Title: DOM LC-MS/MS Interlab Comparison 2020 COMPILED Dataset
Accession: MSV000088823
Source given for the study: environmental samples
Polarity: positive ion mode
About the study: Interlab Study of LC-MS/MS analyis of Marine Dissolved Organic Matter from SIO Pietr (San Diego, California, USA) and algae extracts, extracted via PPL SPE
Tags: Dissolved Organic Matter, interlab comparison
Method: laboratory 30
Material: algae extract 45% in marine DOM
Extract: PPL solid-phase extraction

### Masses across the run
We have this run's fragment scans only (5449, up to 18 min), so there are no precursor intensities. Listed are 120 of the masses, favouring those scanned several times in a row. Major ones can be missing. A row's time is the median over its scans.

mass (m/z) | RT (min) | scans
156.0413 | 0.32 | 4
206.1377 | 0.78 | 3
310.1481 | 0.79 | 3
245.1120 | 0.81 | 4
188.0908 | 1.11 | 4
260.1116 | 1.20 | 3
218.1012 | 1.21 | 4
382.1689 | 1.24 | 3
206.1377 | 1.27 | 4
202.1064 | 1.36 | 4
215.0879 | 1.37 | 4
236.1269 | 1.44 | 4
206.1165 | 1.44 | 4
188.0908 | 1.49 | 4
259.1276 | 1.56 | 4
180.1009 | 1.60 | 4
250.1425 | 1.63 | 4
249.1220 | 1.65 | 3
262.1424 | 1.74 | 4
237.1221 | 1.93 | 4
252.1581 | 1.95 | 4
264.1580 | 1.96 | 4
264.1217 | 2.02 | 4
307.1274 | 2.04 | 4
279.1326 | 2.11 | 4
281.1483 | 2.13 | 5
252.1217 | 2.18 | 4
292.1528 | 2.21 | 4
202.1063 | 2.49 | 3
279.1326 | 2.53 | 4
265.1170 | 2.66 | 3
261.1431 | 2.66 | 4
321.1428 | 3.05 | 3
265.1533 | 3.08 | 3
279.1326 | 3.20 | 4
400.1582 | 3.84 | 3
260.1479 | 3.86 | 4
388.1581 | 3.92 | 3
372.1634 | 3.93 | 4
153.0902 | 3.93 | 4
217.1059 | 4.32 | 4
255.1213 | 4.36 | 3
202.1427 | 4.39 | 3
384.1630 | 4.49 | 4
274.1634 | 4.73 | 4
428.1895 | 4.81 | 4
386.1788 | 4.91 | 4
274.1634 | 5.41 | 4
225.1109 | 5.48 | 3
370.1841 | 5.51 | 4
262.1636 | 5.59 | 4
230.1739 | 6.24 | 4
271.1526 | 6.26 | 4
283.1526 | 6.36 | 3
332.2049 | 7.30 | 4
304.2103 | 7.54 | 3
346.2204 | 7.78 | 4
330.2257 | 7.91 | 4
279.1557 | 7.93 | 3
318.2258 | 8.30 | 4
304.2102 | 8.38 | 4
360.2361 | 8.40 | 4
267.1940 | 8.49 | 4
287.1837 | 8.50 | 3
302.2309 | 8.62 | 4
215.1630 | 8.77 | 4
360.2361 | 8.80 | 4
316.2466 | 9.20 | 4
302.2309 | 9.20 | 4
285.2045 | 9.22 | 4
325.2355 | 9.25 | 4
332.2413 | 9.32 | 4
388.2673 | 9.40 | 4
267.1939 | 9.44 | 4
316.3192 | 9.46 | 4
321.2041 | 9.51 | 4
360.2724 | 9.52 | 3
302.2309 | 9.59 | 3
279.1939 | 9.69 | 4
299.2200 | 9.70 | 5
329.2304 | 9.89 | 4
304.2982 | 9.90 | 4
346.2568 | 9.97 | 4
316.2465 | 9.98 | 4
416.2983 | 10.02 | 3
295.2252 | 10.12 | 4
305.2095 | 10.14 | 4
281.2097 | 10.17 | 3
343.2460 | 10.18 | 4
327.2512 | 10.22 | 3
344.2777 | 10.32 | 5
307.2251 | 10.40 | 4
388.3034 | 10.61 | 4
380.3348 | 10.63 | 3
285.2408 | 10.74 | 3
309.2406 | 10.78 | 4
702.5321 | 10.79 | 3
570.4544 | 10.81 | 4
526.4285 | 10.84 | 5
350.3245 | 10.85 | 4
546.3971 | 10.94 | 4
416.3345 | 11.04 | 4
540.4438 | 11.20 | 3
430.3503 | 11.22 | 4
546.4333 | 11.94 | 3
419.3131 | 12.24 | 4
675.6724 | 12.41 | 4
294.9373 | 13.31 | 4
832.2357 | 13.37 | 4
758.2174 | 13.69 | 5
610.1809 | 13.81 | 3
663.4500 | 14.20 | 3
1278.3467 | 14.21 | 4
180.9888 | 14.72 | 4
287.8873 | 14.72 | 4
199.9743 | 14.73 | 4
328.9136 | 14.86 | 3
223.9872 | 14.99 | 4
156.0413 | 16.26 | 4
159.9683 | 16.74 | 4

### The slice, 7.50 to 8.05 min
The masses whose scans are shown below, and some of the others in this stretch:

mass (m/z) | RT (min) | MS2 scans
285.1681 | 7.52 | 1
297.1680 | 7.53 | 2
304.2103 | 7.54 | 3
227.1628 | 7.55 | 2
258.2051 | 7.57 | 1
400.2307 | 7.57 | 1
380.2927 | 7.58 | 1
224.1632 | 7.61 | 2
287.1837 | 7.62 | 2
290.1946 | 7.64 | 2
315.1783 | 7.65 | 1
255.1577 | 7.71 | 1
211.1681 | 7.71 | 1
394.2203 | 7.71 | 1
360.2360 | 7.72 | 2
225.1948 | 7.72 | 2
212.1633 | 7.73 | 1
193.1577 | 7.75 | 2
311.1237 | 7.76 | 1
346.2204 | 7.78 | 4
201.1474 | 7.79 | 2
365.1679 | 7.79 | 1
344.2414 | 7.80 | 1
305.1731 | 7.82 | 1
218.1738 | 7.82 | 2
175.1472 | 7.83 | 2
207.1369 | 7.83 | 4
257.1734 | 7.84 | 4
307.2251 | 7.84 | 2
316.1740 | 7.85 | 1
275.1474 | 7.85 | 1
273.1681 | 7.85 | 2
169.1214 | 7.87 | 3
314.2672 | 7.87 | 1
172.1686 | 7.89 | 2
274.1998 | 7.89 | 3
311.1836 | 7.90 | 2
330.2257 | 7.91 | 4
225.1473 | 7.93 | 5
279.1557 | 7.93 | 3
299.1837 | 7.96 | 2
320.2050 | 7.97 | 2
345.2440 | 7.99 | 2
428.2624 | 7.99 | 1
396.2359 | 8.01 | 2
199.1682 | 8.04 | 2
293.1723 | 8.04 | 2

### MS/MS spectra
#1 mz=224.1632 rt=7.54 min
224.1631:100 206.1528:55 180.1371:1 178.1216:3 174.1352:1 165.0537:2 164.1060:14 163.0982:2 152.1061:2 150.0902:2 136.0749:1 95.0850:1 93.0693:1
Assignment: Likely formula C13H21NO2 ([M+H]+, ion C13H22NO2+). (p = 0.84).
Fragment ions:
- 164.1060: C10H14NO+ loss of C3H8O
- 178.1216: C11H16NO+ loss of C2H6O
- 206.1528: C13H20NO+ loss of H2O
- 224.1631: C13H22NO2+ precursor

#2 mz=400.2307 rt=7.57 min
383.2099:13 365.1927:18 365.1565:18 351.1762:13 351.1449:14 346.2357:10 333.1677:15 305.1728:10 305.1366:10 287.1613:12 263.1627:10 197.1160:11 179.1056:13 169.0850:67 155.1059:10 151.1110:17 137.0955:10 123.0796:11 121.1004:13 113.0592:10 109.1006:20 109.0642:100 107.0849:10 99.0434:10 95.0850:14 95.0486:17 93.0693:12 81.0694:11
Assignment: Likely formula C20H30O7 ([M+NH4]+, ion C20H34NO7+). (p = 0.96).
Fragment ions:
- 81.0694: C6H9+
- 93.0693: C7H9+
- 95.0486: C6H7O+
- 95.0850: C7H11+
- 99.0434: C5H7O2+
- 107.0849: C8H11+
- 109.0642: C7H9O+
- 109.1006: C8H13+
- 113.0592: C6H9O2+
- 123.0796: C8H11O+
- 137.0955: C9H13O+
- 151.1110: C10H15O+
- 155.1059: C9H15O2+
- 169.0850: C9H13O3+
- 179.1056: C11H15O2+
- 197.1160: C11H17O3+
- 263.1627: C16H23O3+
- 305.1366: C17H21O5+
- 305.1728: C18H25O4+
- 333.1677: C19H25O5+
- 365.1927: C20H29O6+ loss of H2O + NH3

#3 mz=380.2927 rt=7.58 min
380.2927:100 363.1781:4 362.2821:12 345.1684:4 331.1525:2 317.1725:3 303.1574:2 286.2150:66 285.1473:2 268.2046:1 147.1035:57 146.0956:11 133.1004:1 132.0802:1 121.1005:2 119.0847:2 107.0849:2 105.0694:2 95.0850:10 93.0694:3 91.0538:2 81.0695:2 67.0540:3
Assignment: Ion formula probably C26H38NO+. (p = 0.79).
Fragment ions:
- 93.0694: C7H9+
- 95.0850: C7H11+
- 146.0956: C10H12N+
- 147.1035: C10H13N+•
- 286.2150: C19H28NO+ loss of C7H10
- 362.2821: C26H36N+ loss of H2O
- 380.2927: C26H38NO+ precursor

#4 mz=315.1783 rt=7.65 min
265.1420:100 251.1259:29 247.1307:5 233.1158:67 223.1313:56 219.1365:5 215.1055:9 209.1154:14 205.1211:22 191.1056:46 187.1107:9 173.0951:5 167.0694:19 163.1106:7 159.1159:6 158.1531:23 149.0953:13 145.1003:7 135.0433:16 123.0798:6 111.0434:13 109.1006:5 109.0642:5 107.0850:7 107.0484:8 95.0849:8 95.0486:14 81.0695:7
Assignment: Likely formula C16H26O6 ([M+H]+, ion C16H27O6+). (p = 0.95).
Fragment ions:
- 81.0695: C6H9+
- 95.0486: C6H7O+
- 95.0849: C7H11+
- 107.0484: C7H7O+
- 107.0850: C8H11+
- 109.0642: C7H9O+
- 109.1006: C8H13+
- 111.0434: C6H7O2+
- 123.0798: C8H11O+
- 135.0433: C8H7O2+
- 145.1003: C11H13+
- 149.0953: C10H13O+
- 159.1159: C12H15+
- 163.1106: C11H15O+
- 167.0694: C9H11O3+
- 173.0951: C12H13O+
- 187.1107: C13H15O+
- 205.1211: C13H17O2+
- 209.1154: C12H17O3+
- 215.1055: C14H15O2+
- 219.1365: C14H19O2+
- 223.1313: C13H19O3+ loss of C3H8O3
- 233.1158: C14H17O3+
- 247.1307: C15H19O3+
- 251.1259: C14H19O4+
- 265.1420: C15H21O4+

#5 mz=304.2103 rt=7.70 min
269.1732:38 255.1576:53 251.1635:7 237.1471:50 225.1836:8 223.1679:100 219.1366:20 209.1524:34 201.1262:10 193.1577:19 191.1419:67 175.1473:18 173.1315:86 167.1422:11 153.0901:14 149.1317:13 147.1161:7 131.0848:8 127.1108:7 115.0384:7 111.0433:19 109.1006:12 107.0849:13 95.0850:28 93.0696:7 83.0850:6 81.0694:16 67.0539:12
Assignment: The ion is C15H30NO5+. (p = 1.00).
Fragment ions:
- 67.0539: C5H7+
- 81.0694: C6H9+
- 83.0850: C6H11+
- 93.0696: C7H9+
- 95.0850: C7H11+
- 107.0849: C8H11+
- 109.1006: C8H13+
- 111.0433: C6H7O2+
- 115.0384: C5H7O3+
- 127.1108: C8H15O+
- 131.0848: C10H11+
- 147.1161: C11H15+
- 149.1317: C11H17+
- 153.0901: C9H13O2+
- 167.1422: C11H19O+
- 173.1315: C13H17+
- 175.1473: C13H19+
- 191.1419: C13H19O+
- 193.1577: C13H21O+
- 201.1262: C14H17O+
- 209.1524: C13H21O2+
- 219.1366: C14H19O2+
- 223.1679: C14H23O2+
- 225.1836: C14H25O2+ loss of CH5NO3
- 237.1471: C14H21O3+
- 251.1635: C15H23O3+ loss of 2 H2O + NH3
- 255.1576: C14H23O4+
- 269.1732: C15H25O4+ loss of H2O + NH3

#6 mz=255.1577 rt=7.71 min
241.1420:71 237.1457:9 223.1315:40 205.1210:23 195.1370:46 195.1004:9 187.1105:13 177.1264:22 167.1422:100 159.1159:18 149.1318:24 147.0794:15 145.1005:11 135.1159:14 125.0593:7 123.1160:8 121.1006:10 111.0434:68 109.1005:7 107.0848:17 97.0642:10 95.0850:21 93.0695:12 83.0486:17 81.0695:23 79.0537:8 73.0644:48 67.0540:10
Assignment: The ion is C14H23O4+. (p = 1.00).
Fragment ions:
- 67.0540: C5H7+
- 73.0644: C4H9O+
- 79.0537: C6H7+
- 81.0695: C6H9+
- 83.0486: C5H7O+
- 93.0695: C7H9+
- 95.0850: C7H11+
- 97.0642: C6H9O+
- 107.0848: C8H11+
- 109.1005: C8H13+
- 111.0434: C6H7O2+
- 123.1160: C9H15+
- 125.0593: C7H9O2+
- 135.1159: C10H15+
- 145.1005: C11H13+
- 149.1318: C11H17+
- 159.1159: C12H15+
- 167.1422: C11H19O+ loss of C3H4O3
- 177.1264: C12H17O+ loss of C2H6O3
- 187.1105: C13H15O+
- 195.1004: C11H15O3+ loss of C3H8O
- 195.1370: C12H19O2+ loss of C2H4O2
- 205.1210: C13H17O2+
- 223.1315: C13H19O3+ loss of CH4O
- 241.1420: C13H21O4+ loss of CH2

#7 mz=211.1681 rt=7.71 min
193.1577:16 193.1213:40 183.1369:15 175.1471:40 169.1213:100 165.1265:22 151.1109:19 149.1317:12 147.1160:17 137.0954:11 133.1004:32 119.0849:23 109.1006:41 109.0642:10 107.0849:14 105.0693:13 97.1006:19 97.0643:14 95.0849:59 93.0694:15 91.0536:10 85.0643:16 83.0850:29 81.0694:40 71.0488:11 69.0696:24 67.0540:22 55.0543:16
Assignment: The ion is C13H23O2+. (p = 1.00).
Fragment ions:
- 55.0543: C4H7+
- 67.0540: C5H7+
- 69.0696: C5H9+
- 71.0488: C4H7O+
- 81.0694: C6H9+
- 83.0850: C6H11+
- 85.0643: C5H9O+
- 91.0536: C7H7+
- 93.0694: C7H9+
- 95.0849: C7H11+
- 97.0643: C6H9O+
- 97.1006: C7H13+
- 105.0693: C8H9+
- 107.0849: C8H11+
- 109.0642: C7H9O+
- 109.1006: C8H13+
- 133.1004: C10H13+
- 137.0954: C9H13O+ loss of C4H10O
- 147.1160: C11H15+
- 149.1317: C11H17+ loss of C2H6O2
- 151.1109: C10H15O+ loss of C3H8O
- 165.1265: C11H17O+ loss of C2H6O
- 169.1213: C10H17O2+ loss of C3H6
- 175.1471: C13H19+ loss of 2 H2O
- 183.1369: C11H19O2+ loss of C2H4
- 193.1577: C13H21O+ loss of H2O

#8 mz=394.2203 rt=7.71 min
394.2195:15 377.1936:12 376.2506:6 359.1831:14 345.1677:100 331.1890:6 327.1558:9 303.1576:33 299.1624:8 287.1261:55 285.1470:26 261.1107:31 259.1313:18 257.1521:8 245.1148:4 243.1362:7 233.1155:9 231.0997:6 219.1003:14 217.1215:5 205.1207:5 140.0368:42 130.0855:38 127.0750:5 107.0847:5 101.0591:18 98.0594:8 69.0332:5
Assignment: The ion is C21H32NO6+. (p = 0.98).
Fragment ions:
- 69.0332: C4H5O+
- 101.0591: C5H9O2+
- 107.0847: C8H11+
- 127.0750: C7H11O2+
- 205.1207: C13H17O2+
- 217.1215: C14H17O2+
- 219.1003: C13H15O3+
- 231.0997: C14H15O3+
- 233.1155: C14H17O3+
- 243.1362: C16H19O2+
- 257.1521: C17H21O2+
- 259.1313: C16H19O3+
- 261.1107: C15H17O4+
- 285.1470: C18H21O3+
- 299.1624: C19H23O3+
- 303.1576: C18H23O4+ loss of C3H9NO2
- 331.1890: C20H27O4+ loss of CH5NO2
- 345.1677: C20H25O5+
- 359.1831: C21H27O5+ loss of H2O + NH3
- 377.1936: C21H29O6+ loss of NH3
- 394.2195: C21H32NO6+ precursor

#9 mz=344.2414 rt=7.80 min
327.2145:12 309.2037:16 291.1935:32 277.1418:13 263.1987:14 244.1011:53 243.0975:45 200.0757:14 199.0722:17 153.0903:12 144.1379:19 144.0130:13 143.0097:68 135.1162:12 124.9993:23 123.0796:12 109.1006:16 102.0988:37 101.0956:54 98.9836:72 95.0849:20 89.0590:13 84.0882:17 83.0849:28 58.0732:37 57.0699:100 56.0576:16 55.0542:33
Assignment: Likely formula C18H30O5 ([M+NH4]+, ion C18H34NO5+).

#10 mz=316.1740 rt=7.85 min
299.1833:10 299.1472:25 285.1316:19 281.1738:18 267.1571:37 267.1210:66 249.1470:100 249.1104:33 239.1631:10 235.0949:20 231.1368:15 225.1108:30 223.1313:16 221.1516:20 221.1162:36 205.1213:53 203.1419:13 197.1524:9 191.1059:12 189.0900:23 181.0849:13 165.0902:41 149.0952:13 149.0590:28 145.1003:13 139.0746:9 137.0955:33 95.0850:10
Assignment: The ion is C15H26NO6+. (p = 1.00).
Fragment ions:
- 95.0850: C7H11+
- 137.0955: C9H13O+
- 139.0746: C8H11O2+
- 145.1003: C11H13+
- 149.0590: C9H9O2+
- 149.0952: C10H13O+
- 165.0902: C10H13O2+
- 181.0849: C10H13O3+
- 189.0900: C12H13O2+
- 191.1059: C12H15O2+
- 197.1524: C12H21O2+
- 203.1419: C14H19O+
- 205.1213: C13H17O2+
- 221.1162: C13H17O3+
- 221.1516: C14H21O2+ loss of CH5NO4
- 223.1313: C13H19O3+ loss of C2H7NO3
- 225.1108: C12H17O4+ loss of C3H9NO2
- 235.0949: C13H15O4+
- 239.1631: C14H23O3+ loss of CH3NO3
- 249.1104: C14H17O4+
- 267.1210: C14H19O5+
- 285.1316: C14H21O6+ loss of CH5N
- 299.1472: C15H23O6+ loss of NH3

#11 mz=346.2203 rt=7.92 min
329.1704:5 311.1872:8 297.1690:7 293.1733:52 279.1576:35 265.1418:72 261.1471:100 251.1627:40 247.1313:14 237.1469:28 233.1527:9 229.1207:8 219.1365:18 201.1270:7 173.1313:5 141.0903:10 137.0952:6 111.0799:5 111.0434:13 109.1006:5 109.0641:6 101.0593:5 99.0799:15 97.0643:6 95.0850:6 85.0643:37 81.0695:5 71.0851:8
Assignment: Likely formula C17H28O6 ([M+NH4]+, ion C17H32NO6+). (p = 0.99).
Fragment ions:
- 71.0851: C5H11+
- 81.0695: C6H9+
- 85.0643: C5H9O+
- 95.0850: C7H11+
- 97.0643: C6H9O+
- 99.0799: C6H11O+
- 101.0593: C5H9O2+
- 109.0641: C7H9O+
- 109.1006: C8H13+
- 111.0434: C6H7O2+
- 111.0799: C7H11O+
- 137.0952: C9H13O+
- 141.0903: C8H13O2+
- 173.1313: C13H17+
- 201.1270: C14H17O+
- 219.1365: C14H19O2+
- 229.1207: C15H17O2+
- 233.1527: C15H21O2+
- 237.1469: C14H21O3+
- 247.1313: C15H19O3+
- 251.1627: C15H23O3+
- 261.1471: C16H21O3+
- 265.1418: C15H21O4+
- 279.1576: C16H23O4+
- 293.1733: C17H25O4+ loss of 2 H2O + NH3

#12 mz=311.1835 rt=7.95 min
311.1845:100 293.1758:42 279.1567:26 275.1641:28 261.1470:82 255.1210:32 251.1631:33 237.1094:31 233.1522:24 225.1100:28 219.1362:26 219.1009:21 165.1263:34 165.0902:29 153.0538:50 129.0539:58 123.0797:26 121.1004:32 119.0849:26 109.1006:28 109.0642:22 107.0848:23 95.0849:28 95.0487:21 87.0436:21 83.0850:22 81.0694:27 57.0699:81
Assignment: The ion is C17H27O5+. (p = 0.99).
Fragment ions:
- 57.0699: C4H9+
- 81.0694: C6H9+
- 83.0850: C6H11+
- 87.0436: C4H7O2+
- 95.0487: C6H7O+
- 95.0849: C7H11+
- 107.0848: C8H11+
- 109.0642: C7H9O+
- 109.1006: C8H13+
- 119.0849: C9H11+
- 123.0797: C8H11O+
- 129.0539: C6H9O3+
- 153.0538: C8H9O3+
- 165.0902: C10H13O2+
- 165.1263: C11H17O+
- 219.1362: C14H19O2+ loss of C3H8O3
- 225.1100: C12H17O4+ loss of C5H10O
- 233.1522: C15H21O2+ loss of C2H6O3
- 251.1631: C15H23O3+ loss of C2H4O2
- 255.1210: C13H19O5+ loss of C4H8
- 261.1470: C16H21O3+
- 279.1567: C16H23O4+ loss of CH4O
- 311.1845: C17H27O5+ precursor

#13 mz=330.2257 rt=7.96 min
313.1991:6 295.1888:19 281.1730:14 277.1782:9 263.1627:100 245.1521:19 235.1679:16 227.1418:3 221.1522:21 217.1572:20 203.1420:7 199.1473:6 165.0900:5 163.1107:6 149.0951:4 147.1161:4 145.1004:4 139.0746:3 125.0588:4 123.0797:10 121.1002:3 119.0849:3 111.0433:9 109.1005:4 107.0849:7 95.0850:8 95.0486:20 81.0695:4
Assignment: The ion is C17H32NO5+. (p = 1.00).
Fragment ions:
- 95.0486: C6H7O+
- 95.0850: C7H11+
- 107.0849: C8H11+
- 111.0433: C6H7O2+
- 123.0797: C8H11O+
- 125.0588: C7H9O2+
- 163.1107: C11H15O+
- 165.0900: C10H13O2+
- 199.1473: C15H19+
- 203.1420: C14H19O+
- 217.1572: C15H21O+
- 221.1522: C14H21O2+
- 235.1679: C15H23O2+
- 245.1521: C16H21O2+
- 263.1627: C16H23O3+
- 277.1782: C17H25O3+ loss of 2 H2O + NH3
- 281.1730: C16H25O4+
- 295.1888: C17H27O4+ loss of H2O + NH3
- 313.1991: C17H29O5+ loss of NH3

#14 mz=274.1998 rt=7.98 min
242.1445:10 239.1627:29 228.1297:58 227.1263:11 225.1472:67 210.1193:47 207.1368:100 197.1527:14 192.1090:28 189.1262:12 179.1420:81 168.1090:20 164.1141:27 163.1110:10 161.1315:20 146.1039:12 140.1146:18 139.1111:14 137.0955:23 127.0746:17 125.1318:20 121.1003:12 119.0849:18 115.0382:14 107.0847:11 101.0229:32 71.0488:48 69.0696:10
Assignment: Likely formula C14H24O4 ([M+NH4]+, ion C14H28NO4+). (p = 0.99).
Fragment ions:
- 69.0696: C5H9+
- 71.0488: C4H7O+
- 101.0229: C4H5O3+
- 107.0847: C8H11+
- 115.0382: C5H7O3+
- 119.0849: C9H11+
- 125.1318: C9H17+
- 127.0746: C7H11O2+
- 137.0955: C9H13O+
- 139.1111: C9H15O+
- 161.1315: C12H17+
- 163.1110: C11H15O+
- 179.1420: C12H19O+
- 189.1262: C13H17O+
- 197.1527: C12H21O2+ loss of C2H7NO2
- 207.1368: C13H19O2+
- 225.1472: C13H21O3+
- 239.1627: C14H23O3+ loss of H2O + NH3

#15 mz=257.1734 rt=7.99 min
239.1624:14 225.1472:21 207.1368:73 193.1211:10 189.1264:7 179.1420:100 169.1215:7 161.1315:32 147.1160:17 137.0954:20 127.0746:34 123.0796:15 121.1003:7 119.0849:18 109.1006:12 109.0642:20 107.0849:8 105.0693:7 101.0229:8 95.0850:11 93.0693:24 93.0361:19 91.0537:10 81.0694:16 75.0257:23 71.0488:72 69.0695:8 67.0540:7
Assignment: The ion is C14H25O4+. (p = 1.00).
Fragment ions:
- 67.0540: C5H7+
- 69.0695: C5H9+
- 71.0488: C4H7O+
- 81.0694: C6H9+
- 91.0537: C7H7+
- 93.0693: C7H9+
- 95.0850: C7H11+
- 101.0229: C4H5O3+
- 105.0693: C8H9+
- 107.0849: C8H11+
- 109.0642: C7H9O+
- 109.1006: C8H13+
- 119.0849: C9H11+
- 123.0796: C8H11O+
- 127.0746: C7H11O2+
- 137.0954: C9H13O+
- 147.1160: C11H15+
- 161.1315: C12H17+
- 169.1215: C10H17O2+ loss of C4H8O2
- 179.1420: C12H19O+ loss of C2H6O3
- 189.1264: C13H17O+
- 193.1211: C12H17O2+
- 207.1368: C13H19O2+
- 225.1472: C13H21O3+ loss of CH4O
- 239.1624: C14H23O3+ loss of H2O

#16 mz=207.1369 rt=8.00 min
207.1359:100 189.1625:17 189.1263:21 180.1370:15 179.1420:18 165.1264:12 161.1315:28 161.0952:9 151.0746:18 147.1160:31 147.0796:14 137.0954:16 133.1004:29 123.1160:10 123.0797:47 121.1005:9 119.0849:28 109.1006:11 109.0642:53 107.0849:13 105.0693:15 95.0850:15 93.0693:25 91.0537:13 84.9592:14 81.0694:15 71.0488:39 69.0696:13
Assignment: The ion is C13H19O2+. (p = 1.00).
Fragment ions:
- 69.0696: C5H9+
- 71.0488: C4H7O+
- 81.0694: C6H9+
- 91.0537: C7H7+
- 93.0693: C7H9+
- 95.0850: C7H11+
- 105.0693: C8H9+
- 107.0849: C8H11+
- 109.0642: C7H9O+ loss of C6H10O
- 109.1006: C8H13+ loss of C5H6O2
- 119.0849: C9H11+ loss of C4H8O2
- 123.0797: C8H11O+ loss of C5H8O
- 123.1160: C9H15+ loss of C4H4O2
- 133.1004: C10H13+ loss of C3H6O2
- 137.0954: C9H13O+ loss of C4H6O
- 147.0796: C10H11O+ loss of C3H8O
- 147.1160: C11H15+ loss of C2H4O2
- 151.0746: C9H11O2+ loss of C4H8
- 161.0952: C11H13O+ loss of C2H6O
- 161.1315: C12H17+ loss of CH2O2
- 165.1264: C11H17O+ loss of C2H2O
- 179.1420: C12H19O+ loss of CO
- 189.1263: C13H17O+ loss of H2O
- 207.1359: C13H19O2+ precursor

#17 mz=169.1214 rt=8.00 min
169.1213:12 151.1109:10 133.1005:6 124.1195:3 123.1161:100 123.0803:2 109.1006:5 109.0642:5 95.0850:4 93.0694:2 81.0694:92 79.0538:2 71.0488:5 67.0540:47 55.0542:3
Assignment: The ion is C10H17O2+. (p = 1.00).
Fragment ions:
- 67.0540: C5H7+
- 71.0488: C4H7O+ loss of C6H10O
- 81.0694: C6H9+ loss of C4H8O2
- 95.0850: C7H11+ loss of C3H6O2
- 109.0642: C7H9O+ loss of C3H8O
- 109.1006: C8H13+ loss of C2H4O2
- 123.1161: C9H15+ loss of CH2O2
- 133.1005: C10H13+ loss of 2 H2O
- 151.1109: C10H15O+ loss of H2O
- 169.1213: C10H17O2+ precursor

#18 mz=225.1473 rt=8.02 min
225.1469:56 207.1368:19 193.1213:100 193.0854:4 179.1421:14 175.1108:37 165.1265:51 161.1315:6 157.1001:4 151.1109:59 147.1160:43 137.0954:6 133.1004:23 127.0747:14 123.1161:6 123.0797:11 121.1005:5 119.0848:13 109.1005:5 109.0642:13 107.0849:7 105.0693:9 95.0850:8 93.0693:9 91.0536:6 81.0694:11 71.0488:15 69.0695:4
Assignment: The ion is C13H21O3+. (p = 1.00).
Fragment ions:
- 69.0695: C5H9+
- 71.0488: C4H7O+
- 81.0694: C6H9+
- 91.0536: C7H7+
- 93.0693: C7H9+
- 95.0850: C7H11+
- 105.0693: C8H9+
- 107.0849: C8H11+
- 109.0642: C7H9O+
- 109.1005: C8H13+
- 119.0848: C9H11+
- 123.0797: C8H11O+
- 123.1161: C9H15+
- 127.0747: C7H11O2+ loss of C6H10O
- 133.1004: C10H13+ loss of C3H8O3
- 137.0954: C9H13O+ loss of C4H8O2
- 147.1160: C11H15+ loss of C2H6O3
- 151.1109: C10H15O+ loss of C3H6O2
- 157.1001: C12H13+
- 161.1315: C12H17+ loss of CH2O2 + H2O
- 165.1265: C11H17O+ loss of C2H4O2
- 175.1108: C12H15O+
- 179.1421: C12H19O+ loss of CH2O2
- 193.1213: C12H17O2+ loss of CH4O
- 207.1368: C13H19O2+ loss of H2O
- 225.1469: C13H21O3+ precursor

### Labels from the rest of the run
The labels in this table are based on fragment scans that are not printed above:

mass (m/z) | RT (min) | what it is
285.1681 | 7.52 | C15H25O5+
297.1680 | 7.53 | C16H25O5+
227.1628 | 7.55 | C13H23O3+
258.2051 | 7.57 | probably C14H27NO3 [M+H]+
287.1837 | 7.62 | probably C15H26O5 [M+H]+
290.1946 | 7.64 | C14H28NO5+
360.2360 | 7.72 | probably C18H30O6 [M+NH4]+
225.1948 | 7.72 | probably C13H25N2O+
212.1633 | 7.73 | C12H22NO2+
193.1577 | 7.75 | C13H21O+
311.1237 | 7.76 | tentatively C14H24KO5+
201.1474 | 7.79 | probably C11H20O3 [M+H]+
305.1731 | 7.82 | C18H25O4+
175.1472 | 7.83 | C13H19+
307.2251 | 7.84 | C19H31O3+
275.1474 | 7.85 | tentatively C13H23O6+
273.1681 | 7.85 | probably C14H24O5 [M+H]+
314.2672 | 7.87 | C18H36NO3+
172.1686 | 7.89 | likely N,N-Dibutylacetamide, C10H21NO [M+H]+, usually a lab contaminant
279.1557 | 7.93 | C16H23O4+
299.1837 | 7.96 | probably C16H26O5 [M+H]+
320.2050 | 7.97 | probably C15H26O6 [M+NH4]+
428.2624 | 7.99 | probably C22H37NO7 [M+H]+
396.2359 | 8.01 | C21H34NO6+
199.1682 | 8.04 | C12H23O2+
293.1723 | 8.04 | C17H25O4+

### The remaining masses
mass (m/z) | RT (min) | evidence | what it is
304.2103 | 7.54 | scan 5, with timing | probably [M+NH4]+ of the molecule that gives 287.1837 (C15H26O5)
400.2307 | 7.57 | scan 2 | probably C20H30O7 [M+NH4]+
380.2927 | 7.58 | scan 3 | tentatively C26H38NO+
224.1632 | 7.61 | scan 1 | probably C13H21NO2 [M+H]+
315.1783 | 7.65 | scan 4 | probably C16H26O6 [M+H]+
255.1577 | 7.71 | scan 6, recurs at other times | C14H23O4+ (perhaps background, or a peak's tail)
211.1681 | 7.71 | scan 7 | C13H23O2+
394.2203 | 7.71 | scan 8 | C21H32NO6+
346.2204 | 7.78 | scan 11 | probably C17H28O6 [M+NH4]+
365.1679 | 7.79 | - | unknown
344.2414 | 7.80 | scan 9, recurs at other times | probably C18H30O5 [M+NH4]+ (perhaps background, or a peak's tail)
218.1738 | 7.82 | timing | probably [M+NH4]+ of the molecule that gives 201.1474 (C11H20O3)
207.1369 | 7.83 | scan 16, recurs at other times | C13H19O2+ (perhaps background, or a peak's tail)
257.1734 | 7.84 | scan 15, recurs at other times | C14H25O4+ (perhaps background, or a peak's tail)
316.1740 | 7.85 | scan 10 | C15H26NO6+
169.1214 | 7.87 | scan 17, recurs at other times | C10H17O2+ (perhaps background, or a peak's tail)
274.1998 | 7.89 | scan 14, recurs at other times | probably C14H24O4 [M+NH4]+ (perhaps background, or a peak's tail)
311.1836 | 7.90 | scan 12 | C17H27O5+
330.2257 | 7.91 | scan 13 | C17H32NO5+
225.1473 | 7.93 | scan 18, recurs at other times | C13H21O3+ (perhaps background, or a peak's tail)
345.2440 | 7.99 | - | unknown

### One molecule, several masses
- At 7.62 min, 2 masses probably come from one molecule, C15H26O5: 287.1837 [M+H]+ and 304.2103 [M+NH4]+.
- At 7.79 min, 2 masses probably come from one molecule, C11H20O3: 201.1474 [M+H]+ and 218.1738 [M+NH4]+.